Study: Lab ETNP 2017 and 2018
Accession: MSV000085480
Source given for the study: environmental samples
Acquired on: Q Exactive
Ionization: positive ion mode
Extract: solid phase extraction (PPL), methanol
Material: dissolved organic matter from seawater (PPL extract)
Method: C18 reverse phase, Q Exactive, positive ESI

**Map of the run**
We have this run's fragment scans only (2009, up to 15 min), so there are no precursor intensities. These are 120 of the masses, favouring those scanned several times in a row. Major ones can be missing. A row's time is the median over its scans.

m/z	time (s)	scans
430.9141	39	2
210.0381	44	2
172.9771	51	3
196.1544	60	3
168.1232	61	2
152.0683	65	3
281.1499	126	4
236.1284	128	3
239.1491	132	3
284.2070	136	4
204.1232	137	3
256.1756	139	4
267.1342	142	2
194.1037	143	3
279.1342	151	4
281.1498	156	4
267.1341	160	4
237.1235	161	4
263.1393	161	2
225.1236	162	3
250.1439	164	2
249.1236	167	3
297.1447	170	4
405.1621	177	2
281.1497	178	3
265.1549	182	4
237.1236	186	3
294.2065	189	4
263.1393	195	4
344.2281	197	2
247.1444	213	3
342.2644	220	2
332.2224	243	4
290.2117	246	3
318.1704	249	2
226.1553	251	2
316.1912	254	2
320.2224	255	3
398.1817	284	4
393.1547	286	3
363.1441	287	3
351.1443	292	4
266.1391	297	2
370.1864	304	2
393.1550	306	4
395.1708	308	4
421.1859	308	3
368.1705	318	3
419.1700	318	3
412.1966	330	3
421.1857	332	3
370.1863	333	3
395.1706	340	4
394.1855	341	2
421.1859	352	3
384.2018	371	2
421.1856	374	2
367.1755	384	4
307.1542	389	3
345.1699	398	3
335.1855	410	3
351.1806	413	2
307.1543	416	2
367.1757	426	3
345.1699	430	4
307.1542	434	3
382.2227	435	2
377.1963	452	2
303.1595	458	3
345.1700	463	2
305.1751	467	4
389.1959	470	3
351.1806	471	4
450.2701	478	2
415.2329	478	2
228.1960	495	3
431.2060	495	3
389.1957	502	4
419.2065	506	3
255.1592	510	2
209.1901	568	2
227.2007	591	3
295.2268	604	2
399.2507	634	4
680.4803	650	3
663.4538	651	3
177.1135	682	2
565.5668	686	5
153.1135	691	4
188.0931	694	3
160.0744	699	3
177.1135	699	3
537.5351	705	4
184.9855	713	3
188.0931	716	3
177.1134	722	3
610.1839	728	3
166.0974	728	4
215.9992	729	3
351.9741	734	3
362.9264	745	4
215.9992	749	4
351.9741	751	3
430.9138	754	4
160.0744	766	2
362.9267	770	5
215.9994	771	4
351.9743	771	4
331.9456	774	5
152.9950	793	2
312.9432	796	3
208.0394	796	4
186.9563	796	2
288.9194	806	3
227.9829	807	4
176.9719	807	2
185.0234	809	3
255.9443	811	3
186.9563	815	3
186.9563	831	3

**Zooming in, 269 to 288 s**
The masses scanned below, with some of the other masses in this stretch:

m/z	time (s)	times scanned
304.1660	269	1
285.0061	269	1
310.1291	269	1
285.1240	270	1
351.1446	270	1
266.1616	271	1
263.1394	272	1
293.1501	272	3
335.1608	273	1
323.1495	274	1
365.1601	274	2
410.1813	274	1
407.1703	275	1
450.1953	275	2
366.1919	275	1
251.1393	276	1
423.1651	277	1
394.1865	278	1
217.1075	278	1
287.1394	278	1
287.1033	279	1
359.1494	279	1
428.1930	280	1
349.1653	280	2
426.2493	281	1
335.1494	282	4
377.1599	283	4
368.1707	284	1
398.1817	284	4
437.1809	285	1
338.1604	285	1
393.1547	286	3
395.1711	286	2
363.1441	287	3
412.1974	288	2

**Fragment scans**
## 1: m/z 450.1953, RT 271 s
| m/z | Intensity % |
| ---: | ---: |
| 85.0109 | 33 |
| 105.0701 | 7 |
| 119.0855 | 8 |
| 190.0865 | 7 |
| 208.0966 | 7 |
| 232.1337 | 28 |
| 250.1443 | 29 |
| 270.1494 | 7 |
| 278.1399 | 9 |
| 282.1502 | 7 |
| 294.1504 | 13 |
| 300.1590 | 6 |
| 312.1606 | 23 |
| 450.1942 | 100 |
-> Formula candidates: C23H32NO6S+ 0.39. Small ions: 119.0855 C9H11+, 105.0701 C8H9+.

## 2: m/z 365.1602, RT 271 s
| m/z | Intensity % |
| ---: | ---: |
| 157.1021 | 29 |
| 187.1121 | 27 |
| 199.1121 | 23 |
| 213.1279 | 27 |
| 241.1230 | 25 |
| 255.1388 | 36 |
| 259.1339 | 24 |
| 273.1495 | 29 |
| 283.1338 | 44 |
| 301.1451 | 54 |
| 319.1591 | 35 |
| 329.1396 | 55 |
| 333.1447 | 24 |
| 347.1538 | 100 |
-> Mass differences fit 2 H2O to 329.1396, CH2O2 + H2O to 301.1451.

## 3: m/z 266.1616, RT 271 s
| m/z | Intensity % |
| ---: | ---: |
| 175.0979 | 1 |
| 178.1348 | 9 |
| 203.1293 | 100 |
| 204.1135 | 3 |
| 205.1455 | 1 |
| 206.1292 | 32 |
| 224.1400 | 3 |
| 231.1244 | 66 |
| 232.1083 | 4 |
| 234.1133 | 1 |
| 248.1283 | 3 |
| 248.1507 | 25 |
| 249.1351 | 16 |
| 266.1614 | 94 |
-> Ion C12H20N5O2+, likely [M+H]+ of C12H19N5O2; structure open.
Peak assignments:
178.1348: C10H16N3+ (loss of C2H4N2O2)
203.1293: C11H15N4+ (loss of CH5NO2)
206.1292: C11H16N3O+ (loss of CH4N2O)
231.1244: C12H15N4O+ (loss of H2O + NH3)
248.1507: C12H18N5O+ (loss of H2O)
249.1351: C12H17N4O2+ (loss of NH3)
266.1614: C12H20N5O2+ (precursor)

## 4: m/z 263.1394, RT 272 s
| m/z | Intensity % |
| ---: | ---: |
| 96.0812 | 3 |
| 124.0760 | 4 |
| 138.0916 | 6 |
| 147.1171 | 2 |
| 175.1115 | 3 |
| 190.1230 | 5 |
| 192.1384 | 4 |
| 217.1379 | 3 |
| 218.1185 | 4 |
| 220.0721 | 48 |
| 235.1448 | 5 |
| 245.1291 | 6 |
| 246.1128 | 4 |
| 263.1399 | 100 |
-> Ion formula probably C14H19N2O3+.

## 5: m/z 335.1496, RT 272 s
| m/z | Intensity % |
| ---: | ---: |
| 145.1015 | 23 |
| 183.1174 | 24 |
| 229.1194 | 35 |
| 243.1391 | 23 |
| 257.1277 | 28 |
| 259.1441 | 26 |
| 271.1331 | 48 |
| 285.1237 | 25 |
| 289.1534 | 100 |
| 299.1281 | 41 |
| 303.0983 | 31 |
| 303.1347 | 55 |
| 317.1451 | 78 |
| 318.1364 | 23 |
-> Mass differences fit 2 H2O to 299.1281, CH2O2 + H2O to 271.1331. Small ions: 145.1015 C11H13+.

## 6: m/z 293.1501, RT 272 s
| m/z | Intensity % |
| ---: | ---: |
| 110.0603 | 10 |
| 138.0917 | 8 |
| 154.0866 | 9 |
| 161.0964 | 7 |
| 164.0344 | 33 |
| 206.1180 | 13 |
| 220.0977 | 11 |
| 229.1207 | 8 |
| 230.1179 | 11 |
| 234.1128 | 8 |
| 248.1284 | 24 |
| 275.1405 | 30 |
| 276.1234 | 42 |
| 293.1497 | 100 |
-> Ion C15H21N2O4+, likely [M+H]+ of C15H20N2O4; structure open.
Chance of each structure for C15H20N2O4 [M+H]+:
Bripiodionen, CC(C)C1OC(=C2C(=O)C(CC(N)=O)N=C2O)C=CC1C 0.18
Epiderstatin, CC1CC(C)C(O)=NC1=CC(=O)CC1CC(=O)N=C(O)C1 0.05
CC1CC(C)C(=O)C(C(=N)CC2CC(=O)NC(=O)C2)C1=O 0.04
something else 0.73
Peak assignments:
110.0603: C6H8NO+ (loss of C9H13NO3)
138.0917: C8H12NO+ (loss of C7H9NO3)
154.0866: C8H12NO2+ (loss of C7H9NO2)
161.0964: C11H13O+ (loss of C4H8N2O3)
164.0344: C8H6NO3+ (loss of C7H15NO)
206.1180: C12H16NO2+ (loss of C3H5NO2)
220.0977: C12H14NO3+ (loss of C3H7NO)
230.1179: C14H16NO2+ (loss of CH5NO2)
234.1128: C13H16NO3+ (loss of C2H5NO)
248.1284: C14H18NO3+ (loss of CH3NO)
276.1234: C15H18NO4+ (loss of NH3)
293.1497: C15H21N2O4+ (precursor)

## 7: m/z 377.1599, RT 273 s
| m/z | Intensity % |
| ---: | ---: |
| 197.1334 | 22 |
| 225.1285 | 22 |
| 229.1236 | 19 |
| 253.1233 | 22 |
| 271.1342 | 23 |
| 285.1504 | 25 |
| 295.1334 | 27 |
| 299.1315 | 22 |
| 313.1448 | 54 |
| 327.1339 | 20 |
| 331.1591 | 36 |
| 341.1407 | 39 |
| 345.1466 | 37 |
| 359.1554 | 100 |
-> Mass differences fit CH2O2 + H2O to 313.1448.

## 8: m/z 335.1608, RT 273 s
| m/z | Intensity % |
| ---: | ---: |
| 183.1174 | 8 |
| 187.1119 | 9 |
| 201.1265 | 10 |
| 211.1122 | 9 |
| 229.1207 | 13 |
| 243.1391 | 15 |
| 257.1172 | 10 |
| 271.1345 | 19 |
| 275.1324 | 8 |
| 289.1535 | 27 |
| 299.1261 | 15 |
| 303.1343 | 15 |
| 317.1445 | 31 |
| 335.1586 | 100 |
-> Ion formula probably C17H23N2O5+. This scan alone may not settle the call.
Peak assignments:
183.1174: C14H15+ (loss of C3H8N2O5)
187.1119: C13H15O+ (loss of C4H8N2O4)
211.1122: C15H15O+ (loss of C2H8N2O4)
243.1391: C16H19O2+ (loss of CH4N2O3)
257.1172: C16H17O3+ (loss of CH6N2O2)
303.1343: C16H19N2O4+ (loss of CH4O)
335.1586: C17H23N2O5+ (precursor)

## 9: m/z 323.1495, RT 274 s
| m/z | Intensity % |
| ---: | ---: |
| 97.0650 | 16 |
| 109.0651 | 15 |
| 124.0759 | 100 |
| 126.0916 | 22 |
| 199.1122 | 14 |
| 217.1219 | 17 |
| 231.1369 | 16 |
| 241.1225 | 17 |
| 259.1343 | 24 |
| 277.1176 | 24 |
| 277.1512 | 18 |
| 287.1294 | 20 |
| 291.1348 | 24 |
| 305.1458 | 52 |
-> Mass differences fit 2 H2O to 287.1294, CH2O2 + H2O to 259.1343. Small ions: 126.0916 C7H12NO+, 124.0759 C7H10NO+, 109.0651 C7H9O+, 97.0650 C6H9O+.

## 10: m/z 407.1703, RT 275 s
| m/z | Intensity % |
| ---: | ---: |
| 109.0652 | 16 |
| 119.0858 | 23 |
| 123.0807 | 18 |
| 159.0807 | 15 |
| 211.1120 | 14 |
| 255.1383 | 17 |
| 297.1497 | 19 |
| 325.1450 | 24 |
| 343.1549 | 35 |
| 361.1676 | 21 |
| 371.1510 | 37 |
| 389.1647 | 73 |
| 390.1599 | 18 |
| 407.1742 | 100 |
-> Mass differences fit CH2O2 + H2O to 343.1549. Small ions: 123.0807 C8H11O+, 119.0858 C9H11+, 109.0652 C7H9O+.

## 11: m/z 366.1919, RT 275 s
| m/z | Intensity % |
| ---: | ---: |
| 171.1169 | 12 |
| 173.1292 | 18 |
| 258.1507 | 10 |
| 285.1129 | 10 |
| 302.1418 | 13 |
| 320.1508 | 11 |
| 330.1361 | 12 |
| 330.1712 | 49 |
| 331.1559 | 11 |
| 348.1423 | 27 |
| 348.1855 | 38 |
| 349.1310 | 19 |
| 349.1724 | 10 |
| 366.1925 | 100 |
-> Mass differences fit H2O + NH3 to 331.1559, 2 H2O to 330.1712, C2H6O to 320.1508. Small ions: 171.1169 C13H15+.

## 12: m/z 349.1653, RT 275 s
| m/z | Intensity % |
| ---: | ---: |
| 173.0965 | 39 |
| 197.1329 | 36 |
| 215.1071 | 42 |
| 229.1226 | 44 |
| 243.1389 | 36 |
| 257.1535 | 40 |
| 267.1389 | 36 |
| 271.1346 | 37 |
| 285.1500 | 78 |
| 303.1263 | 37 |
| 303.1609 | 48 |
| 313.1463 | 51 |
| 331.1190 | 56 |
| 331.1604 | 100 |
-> Ion C19H25O6+, likely [M+H]+ of C19H24O6; structure open.
Peak assignments:
173.0965: C12H13O+ (loss of C7H12O5)
197.1329: C15H17+ (loss of C4H8O6)
215.1071: C14H15O2+ (loss of C5H10O4)
229.1226: C15H17O2+ (loss of C4H8O4)
243.1389: C16H19O2+ (loss of C3H6O4)
257.1535: C17H21O2+ (loss of C2H4O4)
267.1389: C18H19O2+

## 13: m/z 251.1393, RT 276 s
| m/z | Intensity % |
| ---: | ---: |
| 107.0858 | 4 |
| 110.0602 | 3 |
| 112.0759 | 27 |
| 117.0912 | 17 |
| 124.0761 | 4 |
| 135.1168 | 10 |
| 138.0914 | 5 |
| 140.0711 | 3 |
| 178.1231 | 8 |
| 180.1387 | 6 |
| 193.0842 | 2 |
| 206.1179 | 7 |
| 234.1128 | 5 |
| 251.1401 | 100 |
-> Ion C13H19N2O3+, likely [M+H]+ of C13H18N2O3; structure open.
Peak assignments:
107.0858: C8H11+ (loss of C5H8N2O3)
110.0602: C6H8NO+ (loss of C7H11NO2)
112.0759: C6H10NO+ (loss of C7H9NO2)
117.0912: C6H13O2+ (loss of C7H6N2O)
124.0761: C7H10NO+ (loss of C6H9NO2)
135.1168: C10H15+ (loss of C3H4N2O3)
138.0914: C8H12NO+ (loss of C5H7NO2)
140.0711: C7H10NO2+ (loss of C6H9NO)
178.1231: C11H16NO+ (loss of C2H3NO2)
180.1387: C11H18NO+ (loss of C2HNO2)
206.1179: C12H16NO2+ (loss of CH3NO)
234.1128: C13H16NO3+ (loss of NH3)
251.1401: C13H19N2O3+ (precursor)

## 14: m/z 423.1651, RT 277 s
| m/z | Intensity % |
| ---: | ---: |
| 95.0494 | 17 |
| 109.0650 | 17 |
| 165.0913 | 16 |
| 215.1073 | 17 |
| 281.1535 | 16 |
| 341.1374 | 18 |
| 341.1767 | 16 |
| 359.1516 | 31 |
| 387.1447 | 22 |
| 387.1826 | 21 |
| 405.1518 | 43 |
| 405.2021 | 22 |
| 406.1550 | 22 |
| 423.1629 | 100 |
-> Ion formula C21H27O9+; adduct and structure open.
Peak assignments:
95.0494: C6H7O+
109.0650: C7H9O+
165.0913: C10H13O2+
215.1073: C14H15O2+
281.1535: C19H21O2+ (loss of C2H6O7)
387.1447: C21H23O7+ (loss of 2 H2O)
423.1629: C21H27O9+ (precursor)

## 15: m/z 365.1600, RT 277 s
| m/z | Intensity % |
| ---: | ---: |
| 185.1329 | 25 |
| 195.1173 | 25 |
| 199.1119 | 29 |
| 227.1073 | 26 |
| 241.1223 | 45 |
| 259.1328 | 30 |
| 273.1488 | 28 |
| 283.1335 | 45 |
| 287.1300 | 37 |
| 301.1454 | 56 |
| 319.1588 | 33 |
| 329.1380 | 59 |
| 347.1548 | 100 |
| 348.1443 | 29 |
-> Mass differences fit 2 H2O to 329.1380.

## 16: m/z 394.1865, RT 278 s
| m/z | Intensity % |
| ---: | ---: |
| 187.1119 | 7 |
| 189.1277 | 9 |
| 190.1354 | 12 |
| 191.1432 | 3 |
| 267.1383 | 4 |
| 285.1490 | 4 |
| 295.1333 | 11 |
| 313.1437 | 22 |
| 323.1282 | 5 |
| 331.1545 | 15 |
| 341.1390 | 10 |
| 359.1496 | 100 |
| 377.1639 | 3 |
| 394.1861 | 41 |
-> Ion formula C20H28NO7+; adduct and structure open.
Peak assignments:
187.1119: C13H15O+
189.1277: C13H17O+
190.1354: C13H18O+•
285.1490: C18H21O3+ (loss of C2H7NO4)
295.1333: C19H19O3+
313.1437: C19H21O4+
323.1282: C20H19O4+
331.1545: C19H23O5+ (loss of CH5NO2)
341.1390: C20H21O5+ (loss of 2 H2O + NH3)
359.1496: C20H23O6+ (loss of H2O + NH3)
394.1861: C20H28NO7+ (precursor)

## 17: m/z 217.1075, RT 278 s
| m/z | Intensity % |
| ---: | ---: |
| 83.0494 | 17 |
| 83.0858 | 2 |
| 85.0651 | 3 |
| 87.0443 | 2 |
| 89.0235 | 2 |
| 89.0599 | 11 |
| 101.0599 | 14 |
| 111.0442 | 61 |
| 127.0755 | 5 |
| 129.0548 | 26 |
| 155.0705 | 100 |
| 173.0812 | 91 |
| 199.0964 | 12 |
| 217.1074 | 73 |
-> Ion formula C10H17O5+; adduct and structure open.
Peak assignments:
83.0494: C5H7O+ (loss of C5H10O4)
89.0599: C4H9O2+ (loss of C6H8O3)
101.0599: C5H9O2+ (loss of C5H8O3)
111.0442: C6H7O2+ (loss of C4H10O3)
127.0755: C7H11O2+ (loss of C3H6O3)
129.0548: C6H9O3+ (loss of C4H8O2)
155.0705: C8H11O3+ (loss of C2H6O2)
173.0812: C8H13O4+ (loss of C2H4O)
199.0964: C10H15O4+ (loss of H2O)
217.1074: C10H17O5+ (precursor)

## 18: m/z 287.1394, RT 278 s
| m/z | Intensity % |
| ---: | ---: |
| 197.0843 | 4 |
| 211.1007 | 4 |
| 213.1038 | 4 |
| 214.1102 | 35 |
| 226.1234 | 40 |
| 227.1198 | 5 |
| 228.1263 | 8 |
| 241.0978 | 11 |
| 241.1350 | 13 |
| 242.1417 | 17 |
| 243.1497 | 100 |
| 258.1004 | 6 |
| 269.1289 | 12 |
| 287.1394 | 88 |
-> Ion C16H19N2O3+, likely [M+H]+ of C16H18N2O3; structure open.
Peak assignments:
214.1102: C13H14N2O+•
226.1234: C15H16NO+ (loss of CH3NO2)
241.0978: C14H13N2O2+ (loss of C2H6O)
242.1417: C15H18N2O+•
243.1497: C15H19N2O+ (loss of CO2)
269.1289: C16H17N2O2+ (loss of H2O)
287.1394: C16H19N2O3+ (precursor)

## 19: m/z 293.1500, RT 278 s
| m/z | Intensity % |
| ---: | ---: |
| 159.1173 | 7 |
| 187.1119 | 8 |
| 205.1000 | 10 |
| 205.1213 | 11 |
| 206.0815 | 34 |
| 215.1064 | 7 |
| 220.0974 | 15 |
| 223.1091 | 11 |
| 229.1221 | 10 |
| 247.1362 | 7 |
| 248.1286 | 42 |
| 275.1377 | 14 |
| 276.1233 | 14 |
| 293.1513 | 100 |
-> Ion formula C15H21N2O4+; adduct and structure open. This scan alone may not settle the call.
Chance of each structure for C15H20N2O4 [M+H]+:
Bripiodionen, CC(C)C1OC(=C2C(=O)C(CC(N)=O)N=C2O)C=CC1C 0.31
Epiderstatin, CC1CC(C)C(O)=NC1=CC(=O)CC1CC(=O)N=C(O)C1 0.19
CC1CC(C)C(O)=C(C(=N)CC2CC(=O)NC(=O)C2)C1=O 0.03
something else 0.47
Peak assignments:
159.1173: C12H15+ (loss of C3H6N2O4)
187.1119: C13H15O+ (loss of C2H6N2O3)
206.0815: C11H12NO3+ (loss of C4H9NO)
215.1064: C14H15O2+ (loss of CH6N2O2)
220.0974: C12H14NO3+ (loss of C3H7NO)
248.1286: C14H18NO3+ (loss of CH3NO)
276.1233: C15H18NO4+ (loss of NH3)
293.1513: C15H21N2O4+ (precursor)

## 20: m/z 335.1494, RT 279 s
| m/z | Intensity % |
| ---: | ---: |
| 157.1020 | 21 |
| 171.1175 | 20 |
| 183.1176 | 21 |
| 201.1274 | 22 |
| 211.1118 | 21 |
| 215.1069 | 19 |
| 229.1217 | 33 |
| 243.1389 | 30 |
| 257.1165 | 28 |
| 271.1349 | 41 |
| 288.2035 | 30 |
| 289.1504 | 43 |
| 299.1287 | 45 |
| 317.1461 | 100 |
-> Mass differences fit 2 H2O to 299.1287. Small ions: 171.1175 C13H15+.

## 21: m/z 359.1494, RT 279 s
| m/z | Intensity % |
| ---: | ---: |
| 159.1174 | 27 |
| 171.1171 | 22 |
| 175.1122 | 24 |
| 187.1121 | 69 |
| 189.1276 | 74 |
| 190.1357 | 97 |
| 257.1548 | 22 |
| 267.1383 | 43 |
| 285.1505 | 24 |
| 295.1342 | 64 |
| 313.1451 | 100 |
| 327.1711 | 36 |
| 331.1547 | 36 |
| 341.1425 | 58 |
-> Formula candidates: C15H28NaO6S+ 0.25. Mass differences fit CO to 331.1547, CH2O2 to 313.1451, CH2O2 + H2O to 295.1342. Small ions: 171.1171 C13H15+, 159.1174 C12H15+.

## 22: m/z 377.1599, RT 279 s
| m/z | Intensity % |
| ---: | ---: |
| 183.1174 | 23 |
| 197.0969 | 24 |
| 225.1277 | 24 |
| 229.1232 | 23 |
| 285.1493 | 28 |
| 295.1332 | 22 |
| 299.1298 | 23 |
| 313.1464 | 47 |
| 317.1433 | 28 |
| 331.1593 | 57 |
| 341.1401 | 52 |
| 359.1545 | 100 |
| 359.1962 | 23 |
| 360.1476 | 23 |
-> Mass differences fit C6H12O6 to 197.0969.

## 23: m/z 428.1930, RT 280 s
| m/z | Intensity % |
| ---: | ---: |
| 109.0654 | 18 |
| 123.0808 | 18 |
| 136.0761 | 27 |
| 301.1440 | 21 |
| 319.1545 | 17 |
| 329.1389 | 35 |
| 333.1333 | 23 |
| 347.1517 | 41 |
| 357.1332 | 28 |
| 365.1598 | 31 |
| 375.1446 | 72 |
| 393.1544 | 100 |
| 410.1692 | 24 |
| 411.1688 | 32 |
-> Ion formula C20H30NO9+; adduct and structure open.
Peak assignments:
109.0654: C7H9O+
123.0808: C8H11O+
301.1440: C18H21O4+
319.1545: C18H23O5+ (loss of C2H7NO4)
329.1389: C19H21O5+
333.1333: C18H21O6+
357.1332: C20H21O6+
365.1598: C19H25O7+ (loss of CH5NO2)
375.1446: C20H23O7+ (loss of 2 H2O + NH3)
393.1544: C20H25O8+ (loss of H2O + NH3)

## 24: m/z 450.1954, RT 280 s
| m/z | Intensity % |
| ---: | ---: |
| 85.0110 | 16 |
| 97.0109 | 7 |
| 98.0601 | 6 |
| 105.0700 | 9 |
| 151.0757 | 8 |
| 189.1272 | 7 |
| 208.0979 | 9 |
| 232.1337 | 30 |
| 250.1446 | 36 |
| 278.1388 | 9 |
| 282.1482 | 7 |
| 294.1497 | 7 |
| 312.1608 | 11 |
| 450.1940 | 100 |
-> Formula candidates: C23H32NO6S+ 0.34. Small ions: 151.0757 C9H11O2+, 105.0700 C8H9+, 98.0601 C5H8NO+.

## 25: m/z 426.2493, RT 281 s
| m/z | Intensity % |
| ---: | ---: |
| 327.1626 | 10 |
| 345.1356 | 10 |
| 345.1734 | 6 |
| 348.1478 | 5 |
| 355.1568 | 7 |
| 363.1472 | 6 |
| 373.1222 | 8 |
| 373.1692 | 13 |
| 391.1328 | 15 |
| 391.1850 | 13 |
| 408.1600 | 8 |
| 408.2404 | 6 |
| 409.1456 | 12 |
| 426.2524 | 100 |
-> No confident match or formula.

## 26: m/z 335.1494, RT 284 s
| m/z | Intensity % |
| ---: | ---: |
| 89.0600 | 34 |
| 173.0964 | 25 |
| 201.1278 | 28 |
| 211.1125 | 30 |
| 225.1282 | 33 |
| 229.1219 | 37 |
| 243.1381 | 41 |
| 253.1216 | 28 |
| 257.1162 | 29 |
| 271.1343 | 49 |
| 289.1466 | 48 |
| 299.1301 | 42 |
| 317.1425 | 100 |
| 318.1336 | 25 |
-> Mass differences fit CH2O2 + H2O to 271.1343, C6H10O5 to 173.0964. Small ions: 89.0600 C4H9O2+. Commonly read as 89.0600 (polyethylene glycol unit), though other structures fit.

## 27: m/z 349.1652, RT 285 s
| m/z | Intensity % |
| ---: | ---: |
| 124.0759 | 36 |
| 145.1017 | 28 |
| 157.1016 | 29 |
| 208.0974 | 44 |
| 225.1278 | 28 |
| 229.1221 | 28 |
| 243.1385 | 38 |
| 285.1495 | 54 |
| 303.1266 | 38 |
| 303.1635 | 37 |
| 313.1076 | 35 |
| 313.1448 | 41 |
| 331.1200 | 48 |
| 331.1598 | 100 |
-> Mass differences fit 2 H2O to 313.1448, CH2O2 + H2O to 285.1495. Small ions: 157.1016 C12H13+, 145.1017 C11H13+, 124.0759 C7H10NO+.

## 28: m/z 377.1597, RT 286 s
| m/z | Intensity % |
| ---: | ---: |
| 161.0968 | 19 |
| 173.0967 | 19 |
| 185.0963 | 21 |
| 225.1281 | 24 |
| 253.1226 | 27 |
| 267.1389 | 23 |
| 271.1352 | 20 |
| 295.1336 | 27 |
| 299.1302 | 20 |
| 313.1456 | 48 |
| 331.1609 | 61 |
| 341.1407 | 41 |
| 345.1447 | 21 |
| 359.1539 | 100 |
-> Unknown.

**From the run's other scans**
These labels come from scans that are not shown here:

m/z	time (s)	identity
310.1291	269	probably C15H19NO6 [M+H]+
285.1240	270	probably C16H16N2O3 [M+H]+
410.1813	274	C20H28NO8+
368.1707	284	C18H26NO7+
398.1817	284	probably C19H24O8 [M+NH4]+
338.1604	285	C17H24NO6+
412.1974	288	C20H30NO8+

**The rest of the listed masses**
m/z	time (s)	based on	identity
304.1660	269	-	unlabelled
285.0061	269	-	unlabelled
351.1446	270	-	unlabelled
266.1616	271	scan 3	probably C12H19N5O2 [M+H]+
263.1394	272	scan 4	tentatively C14H19N2O3+
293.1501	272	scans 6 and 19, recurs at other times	probably C15H20N2O4 [M+H]+ (perhaps background, or a peak's tail)
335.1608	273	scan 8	tentatively C17H23N2O5+
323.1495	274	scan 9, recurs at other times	unlabelled (perhaps background, or a peak's tail)
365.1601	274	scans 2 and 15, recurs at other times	unlabelled (perhaps background, or a peak's tail)
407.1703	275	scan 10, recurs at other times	unlabelled (perhaps background, or a peak's tail)
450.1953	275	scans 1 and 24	unlabelled
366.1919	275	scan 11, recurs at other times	unlabelled (perhaps background, or a peak's tail)
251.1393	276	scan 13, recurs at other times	probably C13H18N2O3 [M+H]+ (perhaps background, or a peak's tail)
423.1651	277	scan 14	C21H27O9+
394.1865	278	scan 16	C20H28NO7+
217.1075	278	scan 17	C10H17O5+
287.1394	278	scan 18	probably C16H18N2O3 [M+H]+
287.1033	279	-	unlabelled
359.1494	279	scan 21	unlabelled
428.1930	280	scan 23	C20H30NO9+
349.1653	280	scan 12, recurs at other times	probably C19H24O6 [M+H]+ (perhaps background, or a peak's tail)
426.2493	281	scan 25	unlabelled
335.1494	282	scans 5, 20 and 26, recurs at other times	unlabelled (perhaps background, or a peak's tail)
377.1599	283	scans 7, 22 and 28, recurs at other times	unlabelled (perhaps background, or a peak's tail)
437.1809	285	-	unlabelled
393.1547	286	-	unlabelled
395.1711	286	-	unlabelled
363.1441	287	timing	probably [M+H-H2O]+ of the molecule that gives 398.1817 (C19H24O8)

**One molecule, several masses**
- At 284 s, 2 masses probably come from one molecule, C19H24O8: 398.1817 [M+NH4]+ and 363.1441 [M+H-H2O]+.